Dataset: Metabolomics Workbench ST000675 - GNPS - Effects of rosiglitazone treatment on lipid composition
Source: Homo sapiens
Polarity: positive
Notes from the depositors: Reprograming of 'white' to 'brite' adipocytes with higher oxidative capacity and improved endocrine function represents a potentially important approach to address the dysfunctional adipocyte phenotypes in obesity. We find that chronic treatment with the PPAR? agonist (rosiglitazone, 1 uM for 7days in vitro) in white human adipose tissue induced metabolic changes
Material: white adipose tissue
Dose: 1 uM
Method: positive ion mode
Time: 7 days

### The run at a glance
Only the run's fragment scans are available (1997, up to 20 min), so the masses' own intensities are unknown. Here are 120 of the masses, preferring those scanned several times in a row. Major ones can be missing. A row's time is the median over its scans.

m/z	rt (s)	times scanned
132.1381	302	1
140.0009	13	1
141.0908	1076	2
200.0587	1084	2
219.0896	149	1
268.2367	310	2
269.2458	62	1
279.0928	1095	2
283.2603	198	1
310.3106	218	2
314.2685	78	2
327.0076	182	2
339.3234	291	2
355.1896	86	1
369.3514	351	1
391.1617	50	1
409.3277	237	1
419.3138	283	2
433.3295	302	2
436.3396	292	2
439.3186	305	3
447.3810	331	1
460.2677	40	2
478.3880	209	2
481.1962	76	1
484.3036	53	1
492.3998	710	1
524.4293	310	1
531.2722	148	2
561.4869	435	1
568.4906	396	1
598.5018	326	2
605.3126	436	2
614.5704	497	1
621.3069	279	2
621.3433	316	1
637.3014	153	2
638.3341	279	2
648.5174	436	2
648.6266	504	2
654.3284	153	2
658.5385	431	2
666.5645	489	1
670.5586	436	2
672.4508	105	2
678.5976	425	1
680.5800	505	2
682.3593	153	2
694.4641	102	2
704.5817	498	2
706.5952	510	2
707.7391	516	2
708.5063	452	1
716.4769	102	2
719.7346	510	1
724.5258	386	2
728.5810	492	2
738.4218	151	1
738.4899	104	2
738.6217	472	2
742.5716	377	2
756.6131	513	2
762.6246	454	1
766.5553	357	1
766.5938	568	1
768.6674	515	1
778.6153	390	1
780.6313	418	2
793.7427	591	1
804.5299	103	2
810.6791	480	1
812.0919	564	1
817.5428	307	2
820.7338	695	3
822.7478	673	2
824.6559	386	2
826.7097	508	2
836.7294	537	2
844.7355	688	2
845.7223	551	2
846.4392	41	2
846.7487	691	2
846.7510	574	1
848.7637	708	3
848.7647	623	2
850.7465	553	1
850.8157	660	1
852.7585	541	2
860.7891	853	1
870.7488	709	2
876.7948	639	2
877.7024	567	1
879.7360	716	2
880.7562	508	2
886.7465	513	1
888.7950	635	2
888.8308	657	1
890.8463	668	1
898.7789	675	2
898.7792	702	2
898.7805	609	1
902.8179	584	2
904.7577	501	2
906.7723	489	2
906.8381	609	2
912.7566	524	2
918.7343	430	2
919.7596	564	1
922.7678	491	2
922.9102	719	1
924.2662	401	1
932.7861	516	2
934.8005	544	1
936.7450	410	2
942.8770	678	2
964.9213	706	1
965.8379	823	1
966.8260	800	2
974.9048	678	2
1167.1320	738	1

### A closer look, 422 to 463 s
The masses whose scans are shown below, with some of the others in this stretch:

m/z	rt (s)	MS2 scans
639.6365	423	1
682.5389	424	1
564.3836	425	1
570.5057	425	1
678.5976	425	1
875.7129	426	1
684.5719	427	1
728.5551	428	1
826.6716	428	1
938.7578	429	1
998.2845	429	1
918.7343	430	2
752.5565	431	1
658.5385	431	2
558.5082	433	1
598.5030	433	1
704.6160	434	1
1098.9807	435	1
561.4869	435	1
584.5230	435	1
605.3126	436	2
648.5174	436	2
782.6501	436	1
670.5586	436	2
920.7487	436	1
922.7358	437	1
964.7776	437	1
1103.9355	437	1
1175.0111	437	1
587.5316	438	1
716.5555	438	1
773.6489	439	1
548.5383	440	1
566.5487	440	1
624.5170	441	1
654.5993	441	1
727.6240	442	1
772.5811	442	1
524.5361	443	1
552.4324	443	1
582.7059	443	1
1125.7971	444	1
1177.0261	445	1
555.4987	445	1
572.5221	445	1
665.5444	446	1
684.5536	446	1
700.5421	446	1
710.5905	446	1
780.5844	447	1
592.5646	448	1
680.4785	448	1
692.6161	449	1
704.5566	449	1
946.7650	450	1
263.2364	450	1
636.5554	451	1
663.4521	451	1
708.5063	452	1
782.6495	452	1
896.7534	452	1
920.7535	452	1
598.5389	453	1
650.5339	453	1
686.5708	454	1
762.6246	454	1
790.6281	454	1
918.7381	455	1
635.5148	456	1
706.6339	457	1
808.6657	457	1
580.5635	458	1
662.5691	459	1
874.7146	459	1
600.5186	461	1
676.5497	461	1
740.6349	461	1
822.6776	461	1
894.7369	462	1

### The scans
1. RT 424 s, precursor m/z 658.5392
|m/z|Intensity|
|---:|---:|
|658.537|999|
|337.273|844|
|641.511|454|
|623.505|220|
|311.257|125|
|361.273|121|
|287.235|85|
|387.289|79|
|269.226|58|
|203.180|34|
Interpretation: [M+NH4]+ of DG 38:6, C41H68O5 (rule-based lipid annotation).
Peaks: 203.180: C15H23+ | 269.226: C20H29+ | 287.235: C20H31O+ | 311.257: C19H35O3+ | 337.273: C21H37O3+ | 361.273: C23H37O3+ | 387.289: C25H39O3+ | 623.505: C41H67O4+ (H2O + NH3 lost) | 641.511: C41H69O5+ (NH3 lost) | 658.537: C41H72NO5+ (precursor)

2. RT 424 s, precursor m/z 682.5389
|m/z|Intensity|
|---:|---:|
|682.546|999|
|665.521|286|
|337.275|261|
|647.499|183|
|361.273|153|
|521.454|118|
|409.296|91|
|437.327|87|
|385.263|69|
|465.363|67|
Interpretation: Tentative composition C43H72NO5+. Estimated probability 0.79.
Peaks: 337.275: C21H37O3+ | 361.273: C23H37O3+ | 409.296: C24H41O5+ | 437.327: C26H45O5+ | 521.454: C33H61O4+ (C10H11NO lost) | 647.499: C43H67O4+ (H2O + NH3 lost) | 682.546: C43H72NO5+ (precursor)

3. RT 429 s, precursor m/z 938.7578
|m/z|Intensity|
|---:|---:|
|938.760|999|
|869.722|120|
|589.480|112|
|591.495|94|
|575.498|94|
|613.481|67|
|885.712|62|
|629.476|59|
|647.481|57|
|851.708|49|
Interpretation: Tentative composition C55H104NO10+. Another ion of the same compound would help confirm this. Estimated probability 0.55.
Peaks: 589.480: C37H65O5+ | 591.495: C37H67O5+ | 885.712: C55H97O8+ (2 H2O + NH3 lost) | 938.760: C55H104NO10+ (precursor)

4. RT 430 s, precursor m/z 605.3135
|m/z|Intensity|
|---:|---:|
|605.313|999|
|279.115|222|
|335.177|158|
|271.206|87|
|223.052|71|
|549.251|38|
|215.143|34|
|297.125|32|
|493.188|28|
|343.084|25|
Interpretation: C33H50O6P2, [M+H]+: Bis (2,4-di-tert-butylphenyl) pentaerythritol diphosphite or an isomer (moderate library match). CC(C)(C)c1ccc(OP2OCC3(CO2)COP(Oc2ccc(C(C)(C)C)cc2C(C)(C)C)OC3)c(C(C)(C)C)c1.
Peaks: 215.143: C15H19O+ | 223.052: C11H12O3P+ | 271.206: C19H27O+ | 605.313: C33H51O6P2+ (precursor)

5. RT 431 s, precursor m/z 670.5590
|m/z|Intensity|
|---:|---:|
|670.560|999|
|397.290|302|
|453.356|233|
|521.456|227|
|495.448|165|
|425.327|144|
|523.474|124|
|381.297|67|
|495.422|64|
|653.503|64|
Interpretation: Tentative composition C39H76NO7+. Estimated probability 0.84. Likely class: Glycerolipids. A better scan would help confirm this.
Peaks: 381.297: C23H41O4+ | 425.327: C25H45O5+ | 453.356: C27H49O5+ | 521.456: C33H61O4+ (C6H15NO3 lost) | 523.474: C33H63O4+ (C6H13NO3 lost) | 670.560: C39H76NO7+ (precursor)

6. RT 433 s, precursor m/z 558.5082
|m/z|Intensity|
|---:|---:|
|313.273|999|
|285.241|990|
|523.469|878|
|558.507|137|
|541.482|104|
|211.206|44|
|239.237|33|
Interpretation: Lipid: DG 14:0_16:0 (C33H64O5, [M+NH4]+).
Peaks: 211.206: C14H27O+ | 285.241: C17H33O3+ | 313.273: C19H37O3+ | 523.469: C33H63O4+ (H2O + NH3 lost) | 541.482: C33H65O5+ (NH3 lost) | 558.507: C33H68NO5+ (precursor)

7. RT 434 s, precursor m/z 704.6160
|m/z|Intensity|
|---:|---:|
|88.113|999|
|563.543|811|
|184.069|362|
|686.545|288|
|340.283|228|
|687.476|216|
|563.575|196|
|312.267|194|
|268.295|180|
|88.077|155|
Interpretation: Small ions: 88.113 C5H14N+, 88.077 C4H10NO+. No formula scored well. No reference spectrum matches.

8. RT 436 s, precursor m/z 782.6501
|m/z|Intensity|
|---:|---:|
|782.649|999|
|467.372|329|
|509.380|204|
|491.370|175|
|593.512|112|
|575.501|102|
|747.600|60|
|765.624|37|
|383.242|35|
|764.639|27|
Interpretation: Tentative composition C46H88NO8+. A better scan would help confirm this. Estimated probability 0.69.
Peaks: 383.242: C21H35O6+ | 467.372: C28H51O5+ | 509.380: C30H53O6+ | 575.501: C37H67O4+ | 593.512: C37H69O5+ (C9H19NO3 lost) | 764.639: C46H86NO7+ (H2O lost) | 765.624: C46H85O8+ (NH3 lost) | 782.649: C46H88NO8+ (precursor)

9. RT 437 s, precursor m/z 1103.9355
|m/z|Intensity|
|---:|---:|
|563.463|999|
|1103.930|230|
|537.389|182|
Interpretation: Appears at about the same time as scan 6, and the two masses fit one molecule, C33H64O5, as [M+NH4]+ there and [2M+Na]+ here. That would make the ion C66H128NaO10+.

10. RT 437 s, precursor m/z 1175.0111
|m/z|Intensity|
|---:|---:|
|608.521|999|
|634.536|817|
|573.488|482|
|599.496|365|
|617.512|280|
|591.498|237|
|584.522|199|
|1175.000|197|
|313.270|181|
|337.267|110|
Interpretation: The ion is C72H136NO10+. Another ion of the same compound would help confirm this. Much of the strong signal is not assigned to this ion.

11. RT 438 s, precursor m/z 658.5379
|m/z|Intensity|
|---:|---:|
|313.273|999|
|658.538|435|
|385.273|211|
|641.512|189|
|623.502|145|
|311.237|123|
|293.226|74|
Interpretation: [M+NH4]+ of DG 16:0_22:6, C41H68O5 (rule-based lipid annotation).
Peaks: 293.226: C22H29+ | 311.237: C22H31O+ | 313.273: C19H37O3+ | 385.273: C25H37O3+ | 623.502: C41H67O4+ (H2O + NH3 lost) | 641.512: C41H69O5+ (NH3 lost) | 658.538: C41H72NO5+ (precursor)

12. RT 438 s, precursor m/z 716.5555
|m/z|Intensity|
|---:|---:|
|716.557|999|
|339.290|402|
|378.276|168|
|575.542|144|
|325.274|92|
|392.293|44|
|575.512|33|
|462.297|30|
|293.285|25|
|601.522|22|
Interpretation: Ion C40H79NO7P+, likely [M+H]+ of C40H78NO7P; structure open. Estimated probability 0.98. Likely class: Glycerophospholipids.
Peaks: 293.285: C20H37O+ | 325.274: C20H37O3+ | 339.290: C21H39O3+ | 462.297: C23H45NO6P+ | 575.542: C38H71O3+ (C2H8NO4P lost) | 601.522: C39H69O4+ | 716.557: C40H79NO7P+ (precursor)

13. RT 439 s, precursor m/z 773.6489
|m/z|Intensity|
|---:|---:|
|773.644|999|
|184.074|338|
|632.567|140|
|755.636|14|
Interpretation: Lipid: SM 39:1;O2 (C44H89N2O6P, [M+H]+).
Peaks: 184.074: C5H15NO4P+ | 755.636: C44H88N2O5P+ (H2O lost) | 773.644: C44H90N2O6P+ (precursor)

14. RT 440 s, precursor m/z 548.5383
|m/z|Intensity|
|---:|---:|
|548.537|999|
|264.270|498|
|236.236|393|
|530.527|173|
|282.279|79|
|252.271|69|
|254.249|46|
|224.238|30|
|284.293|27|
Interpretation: The ion is C36H70NO2+. Estimated probability 1.00. Likely class: Sphingolipids.
Peaks: 224.238: C15H30N+ | 236.236: C16H30N+ | 254.249: C16H32NO+ | 264.270: C18H34N+ | 282.279: C18H36NO+ | 284.293: C18H38NO+ | 530.527: C36H68NO+ (H2O lost) | 548.537: C36H70NO2+ (precursor)

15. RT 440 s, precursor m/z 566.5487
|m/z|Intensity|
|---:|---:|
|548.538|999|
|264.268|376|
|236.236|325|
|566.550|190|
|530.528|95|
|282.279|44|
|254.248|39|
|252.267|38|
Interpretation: ceramide; Cer 36:1;O2; C36H71NO3; [M+H]+. Only the total of carbons and double bonds is known.
Peaks: 236.236: C16H30N+ | 264.268: C18H34N+ | 282.279: C18H36NO+ | 530.528: C36H68NO+ (2 H2O lost) | 548.538: C36H70NO2+ (H2O lost) | 566.550: C36H72NO3+ (precursor)

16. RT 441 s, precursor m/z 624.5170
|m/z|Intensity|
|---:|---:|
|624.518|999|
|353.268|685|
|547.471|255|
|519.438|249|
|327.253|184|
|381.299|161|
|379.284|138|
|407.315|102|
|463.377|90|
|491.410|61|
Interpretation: [M+NH4]+ of TG 34:2, C37H66O6 (rule-based lipid annotation).
Peaks: 327.253: C19H35O4+ | 353.268: C21H37O4+ | 379.284: C23H39O4+ | 381.299: C23H41O4+ | 407.315: C25H43O4+ | 463.377: C29H51O4+ (C8H19NO2 lost) | 491.410: C31H55O4+ (C6H15NO2 lost) | 519.438: C33H59O4+ (C4H11NO2 lost) | 547.471: C35H63O4+ (C2H7NO2 lost) | 624.518: C37H70NO6+ (precursor)

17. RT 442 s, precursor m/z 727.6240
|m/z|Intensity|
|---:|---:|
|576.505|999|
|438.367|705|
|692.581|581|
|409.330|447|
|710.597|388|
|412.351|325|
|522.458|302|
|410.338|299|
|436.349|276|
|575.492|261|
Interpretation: Precursor loses NH3 to 710.597. No formula scored well. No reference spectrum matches.

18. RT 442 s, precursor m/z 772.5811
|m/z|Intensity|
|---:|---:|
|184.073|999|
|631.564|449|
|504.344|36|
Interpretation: The ion is C43H83NO8P+. Estimated probability 1.00. Likely class: Glycerophospholipids.
Peaks: 184.073: C5H15NO4P+ | 631.564: C41H75O4+ (C2H8NO4P lost)

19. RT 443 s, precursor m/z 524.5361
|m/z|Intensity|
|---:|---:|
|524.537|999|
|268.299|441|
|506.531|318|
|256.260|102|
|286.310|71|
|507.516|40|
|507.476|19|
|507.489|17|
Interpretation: Ion C34H70NO2+, likely [M+H]+ of C34H69NO2; structure open. Estimated probability 0.98.
Peaks: 268.299: C18H38N+ | 286.310: C18H40NO+ | 506.531: C34H68NO+ (H2O lost) | 507.516: C34H67O2+ (NH3 lost) | 524.537: C34H70NO2+ (precursor)

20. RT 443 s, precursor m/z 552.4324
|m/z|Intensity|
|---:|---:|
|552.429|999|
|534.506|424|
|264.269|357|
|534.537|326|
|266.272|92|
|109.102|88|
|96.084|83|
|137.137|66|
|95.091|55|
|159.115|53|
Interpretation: Small ions: 109.102 C8H13+. No formula scored well. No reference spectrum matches.

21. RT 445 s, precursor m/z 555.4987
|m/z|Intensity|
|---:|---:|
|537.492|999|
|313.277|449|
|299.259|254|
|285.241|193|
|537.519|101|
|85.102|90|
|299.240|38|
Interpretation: Tentative composition C34H67O5+. Another ion of the same compound would help confirm this.

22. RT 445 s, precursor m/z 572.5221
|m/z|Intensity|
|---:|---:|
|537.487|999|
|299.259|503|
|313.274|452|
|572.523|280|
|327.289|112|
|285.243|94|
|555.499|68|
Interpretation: diacylglycerol; DG 15:0_16:0; C34H66O5; [M+NH4]+.
Peaks: 285.243: C17H33O3+ | 299.259: C18H35O3+ | 313.274: C19H37O3+ | 327.289: C20H39O3+ | 537.487: C34H65O4+ (H2O + NH3 lost) | 555.499: C34H67O5+ (NH3 lost) | 572.523: C34H70NO5+ (precursor)

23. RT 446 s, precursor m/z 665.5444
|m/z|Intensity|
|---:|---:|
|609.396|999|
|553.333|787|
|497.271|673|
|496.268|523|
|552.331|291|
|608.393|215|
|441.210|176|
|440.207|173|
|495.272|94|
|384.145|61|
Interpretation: Tentative composition C39H73N2O6+. Another ion of the same compound would help confirm this.

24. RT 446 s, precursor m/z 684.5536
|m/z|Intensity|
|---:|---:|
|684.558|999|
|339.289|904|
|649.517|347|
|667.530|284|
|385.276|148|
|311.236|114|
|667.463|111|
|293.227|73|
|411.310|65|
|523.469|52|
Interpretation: Fragments are those of a diacylglycerol. Mass fits DG 18:1_22:6, C43H70O5, as [M+NH4]+.
Peaks: 293.227: C22H29+ | 311.236: C22H31O+ | 339.289: C21H39O3+ | 385.276: C25H37O3+ | 411.310: C24H43O5+ | 523.469: C33H63O4+ (C10H11NO lost) | 649.517: C43H69O4+ (H2O + NH3 lost) | 667.530: C43H71O5+ (NH3 lost) | 684.558: C43H74NO5+ (precursor)

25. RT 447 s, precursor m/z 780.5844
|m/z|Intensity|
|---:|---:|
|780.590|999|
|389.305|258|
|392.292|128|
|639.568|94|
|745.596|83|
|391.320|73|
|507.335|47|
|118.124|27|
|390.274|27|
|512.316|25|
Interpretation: Ion C45H83NO7P+, likely [M+H]+ of C45H82NO7P; structure open. Estimated probability 0.93. Likely class: Glycerophospholipids.
Peaks: 118.124: C6H16NO+ | 389.305: C25H41O3+ | 390.274: C20H41NO4P+ | 391.320: C25H43O3+ | 512.316: C27H47NO6P+ | 639.568: C43H75O3+ (C2H8NO4P lost) | 780.590: C45H83NO7P+ (precursor)

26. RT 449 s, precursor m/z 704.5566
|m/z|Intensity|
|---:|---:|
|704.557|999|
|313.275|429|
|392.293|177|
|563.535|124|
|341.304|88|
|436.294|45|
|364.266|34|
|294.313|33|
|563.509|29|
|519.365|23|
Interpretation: Ion C39H79NO7P+, likely [M+H]+ of C39H78NO7P; structure open. Estimated probability 0.95. Likely class: Glycerophospholipids.
Peaks: 294.313: C20H40N+ | 313.275: C19H37O3+ | 341.304: C21H41O3+ | 364.266: C25H34NO+ | 392.293: C20H43NO4P+ | 704.557: C39H79NO7P+ (precursor)

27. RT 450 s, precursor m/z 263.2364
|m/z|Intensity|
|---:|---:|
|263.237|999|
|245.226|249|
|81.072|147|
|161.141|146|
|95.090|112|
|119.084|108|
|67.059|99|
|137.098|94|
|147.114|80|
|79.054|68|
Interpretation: The ion is C18H31O+.

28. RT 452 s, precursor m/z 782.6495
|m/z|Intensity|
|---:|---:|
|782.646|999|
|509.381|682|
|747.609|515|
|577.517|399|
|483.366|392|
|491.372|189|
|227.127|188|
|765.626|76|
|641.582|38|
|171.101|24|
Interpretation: Tentative composition C46H88NO8+.
Peaks: 227.127: C12H19O4+ | 483.366: C28H51O6+ | 509.381: C30H53O6+ | 577.517: C37H69O4+ | 641.582: C43H77O3+ | 747.609: C46H83O7+ (H2O + NH3 lost) | 765.626: C46H85O8+ (NH3 lost) | 782.646: C46H88NO8+ (precursor)

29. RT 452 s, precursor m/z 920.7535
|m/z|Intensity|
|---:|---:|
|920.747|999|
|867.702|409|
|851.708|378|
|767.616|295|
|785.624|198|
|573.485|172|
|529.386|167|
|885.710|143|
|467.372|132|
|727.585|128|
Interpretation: Tentative composition C55H102NO9+. A better scan would help confirm this.

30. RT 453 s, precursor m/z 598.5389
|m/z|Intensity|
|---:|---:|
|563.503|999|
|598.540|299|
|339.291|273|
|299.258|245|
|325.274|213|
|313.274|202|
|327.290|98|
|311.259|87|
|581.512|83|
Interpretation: Lipid: DG 33:1 (C36H68O5, [M+NH4]+).
Peaks: 299.258: C18H35O3+ | 311.259: C19H35O3+ | 313.274: C19H37O3+ | 325.274: C20H37O3+ | 327.290: C20H39O3+ | 339.291: C21H39O3+ | 563.503: C36H67O4+ (H2O + NH3 lost) | 581.512: C36H69O5+ (NH3 lost) | 598.540: C36H72NO5+ (precursor)

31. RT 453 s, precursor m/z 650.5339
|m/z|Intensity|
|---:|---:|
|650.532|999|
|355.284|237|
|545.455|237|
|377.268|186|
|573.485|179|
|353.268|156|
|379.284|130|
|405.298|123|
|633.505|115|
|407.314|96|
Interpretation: Level 3: TG 36:3 | C39H68O6 | [M+NH4]+.
Peaks: 353.268: C21H37O4+ | 355.284: C21H39O4+ | 377.268: C23H37O4+ | 379.284: C23H39O4+ | 405.298: C25H41O4+ | 407.314: C25H43O4+ | 545.455: C35H61O4+ (C4H11NO2 lost) | 573.485: C37H65O4+ (C2H7NO2 lost) | 633.505: C39H69O6+ (NH3 lost) | 650.532: C39H72NO6+ (precursor)

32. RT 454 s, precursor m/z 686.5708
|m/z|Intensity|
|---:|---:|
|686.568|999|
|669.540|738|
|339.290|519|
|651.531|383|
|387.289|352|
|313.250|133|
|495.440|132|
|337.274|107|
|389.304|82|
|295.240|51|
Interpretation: Level 3: DG 18:1_22:5 | C43H72O5 | [M+NH4]+.
Peaks: 295.240: C22H31+ | 313.250: C22H33O+ | 337.274: C21H37O3+ | 339.290: C21H39O3+ | 387.289: C25H39O3+ | 389.304: C25H41O3+ | 495.440: C31H59O4+ (C12H17NO lost) | 651.531: C43H71O4+ (H2O + NH3 lost) | 669.540: C43H73O5+ (NH3 lost) | 686.568: C43H76NO5+ (precursor)

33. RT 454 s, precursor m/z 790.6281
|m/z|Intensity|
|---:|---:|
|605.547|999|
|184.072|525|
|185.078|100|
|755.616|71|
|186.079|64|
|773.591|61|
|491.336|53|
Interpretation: phosphatidylcholine; PC 36:0; C44H88NO8P; [M+H]+. Only the total of carbons and double bonds is known.
Peaks: 184.072: C5H15NO4P+ | 605.547: C39H73O4+

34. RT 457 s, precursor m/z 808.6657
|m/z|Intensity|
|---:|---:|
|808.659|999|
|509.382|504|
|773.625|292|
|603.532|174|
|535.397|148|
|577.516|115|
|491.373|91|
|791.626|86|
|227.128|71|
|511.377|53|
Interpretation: Tentative composition C48H90NO8+.
Peaks: 227.128: C12H19O4+ | 491.373: C30H51O5+ | 509.382: C30H53O6+ | 535.397: C32H55O6+ | 577.516: C37H69O4+ | 603.532: C39H71O4+ | 773.625: C48H85O7+ (H2O + NH3 lost) | 808.659: C48H90NO8+ (precursor)

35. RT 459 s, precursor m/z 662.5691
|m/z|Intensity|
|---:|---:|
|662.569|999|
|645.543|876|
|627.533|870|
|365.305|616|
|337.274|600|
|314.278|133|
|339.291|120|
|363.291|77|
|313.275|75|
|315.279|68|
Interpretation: Lipid: DG 18:2_20:2 (C41H72O5, [M+NH4]+).
Peaks: 313.275: C19H37O3+ | 337.274: C21H37O3+ | 339.291: C21H39O3+ | 363.291: C23H39O3+ | 365.305: C23H41O3+ | 627.533: C41H71O4+ (H2O + NH3 lost) | 645.543: C41H73O5+ (NH3 lost) | 662.569: C41H76NO5+ (precursor)

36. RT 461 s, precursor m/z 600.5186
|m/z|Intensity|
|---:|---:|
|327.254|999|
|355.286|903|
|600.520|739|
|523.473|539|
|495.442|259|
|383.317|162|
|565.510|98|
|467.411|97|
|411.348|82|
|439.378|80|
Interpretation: [M+NH4]+ of TG 32:0, C35H66O6 (rule-based lipid annotation). Only the total of carbons and double bonds is known.
Peaks: 327.254: C19H35O4+ | 355.286: C21H39O4+ | 383.317: C23H43O4+ | 411.348: C25H47O4+ (C10H23NO2 lost) | 439.378: C27H51O4+ (C8H19NO2 lost) | 467.411: C29H55O4+ (C6H15NO2 lost) | 495.442: C31H59O4+ (C4H11NO2 lost) | 523.473: C33H63O4+ (C2H7NO2 lost) | 600.520: C35H70NO6+ (precursor)

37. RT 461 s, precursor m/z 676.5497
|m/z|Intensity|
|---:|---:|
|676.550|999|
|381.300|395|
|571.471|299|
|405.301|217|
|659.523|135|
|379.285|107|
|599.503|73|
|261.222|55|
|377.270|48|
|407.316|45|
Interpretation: triacylglycerol; TG 38:4; C41H70O6; [M+NH4]+. Only the total of carbons and double bonds is known.
Peaks: 261.222: C18H29O+ | 377.270: C23H37O4+ | 379.285: C23H39O4+ | 381.300: C23H41O4+ | 405.301: C25H41O4+ | 407.316: C25H43O4+ | 571.471: C37H63O4+ (C4H11NO2 lost) | 599.503: C39H67O4+ (C2H7NO2 lost) | 659.523: C41H71O6+ (NH3 lost) | 676.550: C41H74NO6+ (precursor)

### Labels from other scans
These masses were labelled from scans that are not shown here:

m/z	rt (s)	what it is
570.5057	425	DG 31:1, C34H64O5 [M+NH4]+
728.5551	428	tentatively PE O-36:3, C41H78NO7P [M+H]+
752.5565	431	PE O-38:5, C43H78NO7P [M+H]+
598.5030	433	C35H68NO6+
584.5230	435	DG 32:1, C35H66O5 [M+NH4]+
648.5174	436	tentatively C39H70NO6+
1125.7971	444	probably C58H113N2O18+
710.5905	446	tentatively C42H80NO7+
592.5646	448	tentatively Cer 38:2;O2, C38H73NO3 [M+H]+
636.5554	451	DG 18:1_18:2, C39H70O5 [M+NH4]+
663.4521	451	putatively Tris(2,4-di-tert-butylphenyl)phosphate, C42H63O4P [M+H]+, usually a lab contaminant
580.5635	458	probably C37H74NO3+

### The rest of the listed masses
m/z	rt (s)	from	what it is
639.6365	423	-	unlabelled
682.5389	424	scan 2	tentatively C43H72NO5+
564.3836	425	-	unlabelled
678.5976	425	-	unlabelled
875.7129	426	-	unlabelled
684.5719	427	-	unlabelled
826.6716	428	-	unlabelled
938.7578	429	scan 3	tentatively C55H104NO10+
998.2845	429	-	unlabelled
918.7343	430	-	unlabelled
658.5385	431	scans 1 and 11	DG 38:6, C41H68O5 [M+NH4]+
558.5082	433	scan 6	DG 14:0_16:0, C33H64O5 [M+NH4]+
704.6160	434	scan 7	unlabelled
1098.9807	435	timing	probably [2M+NH4]+ of the molecule that gives 558.5082 (DG 14:0_16:0)
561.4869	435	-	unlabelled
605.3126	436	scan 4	tentatively Bis (2,4-di-tert-butylphenyl) pentaerythritol diphosphite or an isomer, C33H50O6P2 [M+H]+, usually a lab contaminant
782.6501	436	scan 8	tentatively C46H88NO8+
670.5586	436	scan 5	tentatively C39H76NO7+
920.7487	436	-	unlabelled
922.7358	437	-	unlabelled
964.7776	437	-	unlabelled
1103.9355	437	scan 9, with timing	probably [2M+Na]+ of the molecule that gives 558.5082 (DG 14:0_16:0)
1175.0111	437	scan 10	probably C72H136NO10+ (the spectrum may be mixed)
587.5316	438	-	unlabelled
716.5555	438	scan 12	probably C40H78NO7P [M+H]+
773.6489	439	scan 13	SM 39:1;O2, C44H89N2O6P [M+H]+
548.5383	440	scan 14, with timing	probably [M+H-H2O]+ of the molecule that gives 566.5487 (Cer 36:1;O2)
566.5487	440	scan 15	Cer 36:1;O2, C36H71NO3 [M+H]+
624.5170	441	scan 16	TG 34:2, C37H66O6 [M+NH4]+
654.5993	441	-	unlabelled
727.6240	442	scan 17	unlabelled
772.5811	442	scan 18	C43H83NO8P+
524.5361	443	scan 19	probably C34H69NO2 [M+H]+
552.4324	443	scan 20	unlabelled
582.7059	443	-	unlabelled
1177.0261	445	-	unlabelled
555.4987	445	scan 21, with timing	probably [M+H]+ of the molecule that gives 572.5221 (DG 15:0_16:0)
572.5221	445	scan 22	DG 15:0_16:0, C34H66O5 [M+NH4]+
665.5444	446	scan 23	tentatively C39H73N2O6+
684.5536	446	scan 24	DG 18:1_22:6, C43H70O5 [M+NH4]+
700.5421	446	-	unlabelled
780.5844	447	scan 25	probably C45H82NO7P [M+H]+
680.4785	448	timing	probably [M+NH4]+ of the molecule that gives 663.4521 (putatively Tris(2,4-di-tert-butylphenyl)phosphate), usually a lab contaminant
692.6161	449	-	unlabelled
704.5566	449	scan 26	probably C39H78NO7P [M+H]+
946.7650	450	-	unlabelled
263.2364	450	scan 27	probably C18H31O+
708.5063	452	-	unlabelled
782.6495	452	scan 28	tentatively C46H88NO8+
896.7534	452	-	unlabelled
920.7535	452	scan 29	tentatively C55H102NO9+
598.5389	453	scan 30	DG 33:1, C36H68O5 [M+NH4]+
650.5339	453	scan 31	TG 36:3, C39H68O6 [M+NH4]+
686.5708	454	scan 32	DG 18:1_22:5, C43H72O5 [M+NH4]+
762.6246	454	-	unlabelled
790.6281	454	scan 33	PC 36:0, C44H88NO8P [M+H]+
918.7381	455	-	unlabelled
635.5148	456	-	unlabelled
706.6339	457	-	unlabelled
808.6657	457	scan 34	tentatively C48H90NO8+
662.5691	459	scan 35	DG 18:2_20:2, C41H72O5 [M+NH4]+
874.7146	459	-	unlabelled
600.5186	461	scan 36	TG 32:0, C35H66O6 [M+NH4]+
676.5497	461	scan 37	TG 38:4, C41H70O6 [M+NH4]+
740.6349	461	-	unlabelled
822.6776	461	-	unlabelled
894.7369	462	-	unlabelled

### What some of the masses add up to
- At 433 s, 3 masses probably come from one molecule, DG 14:0_16:0 (C33H64O5): 558.5082 [M+NH4]+, 1103.9355 [2M+Na]+ and 1098.9807 [2M+NH4]+.
- At 440 s, 2 masses probably come from one molecule, Cer 36:1;O2 (C36H71NO3): 566.5487 [M+H]+ and 548.5383 [M+H-H2O]+.
- At 445 s, 2 masses probably come from one molecule, DG 15:0_16:0 (C34H66O5): 572.5221 [M+NH4]+ and 555.4987 [M+H]+.
- At 451 s, 2 masses probably come from one molecule, putatively Tris(2,4-di-tert-butylphenyl)phosphate (C42H63O4P), usually a lab contaminant: 663.4521 [M+H]+ and 680.4785 [M+NH4]+.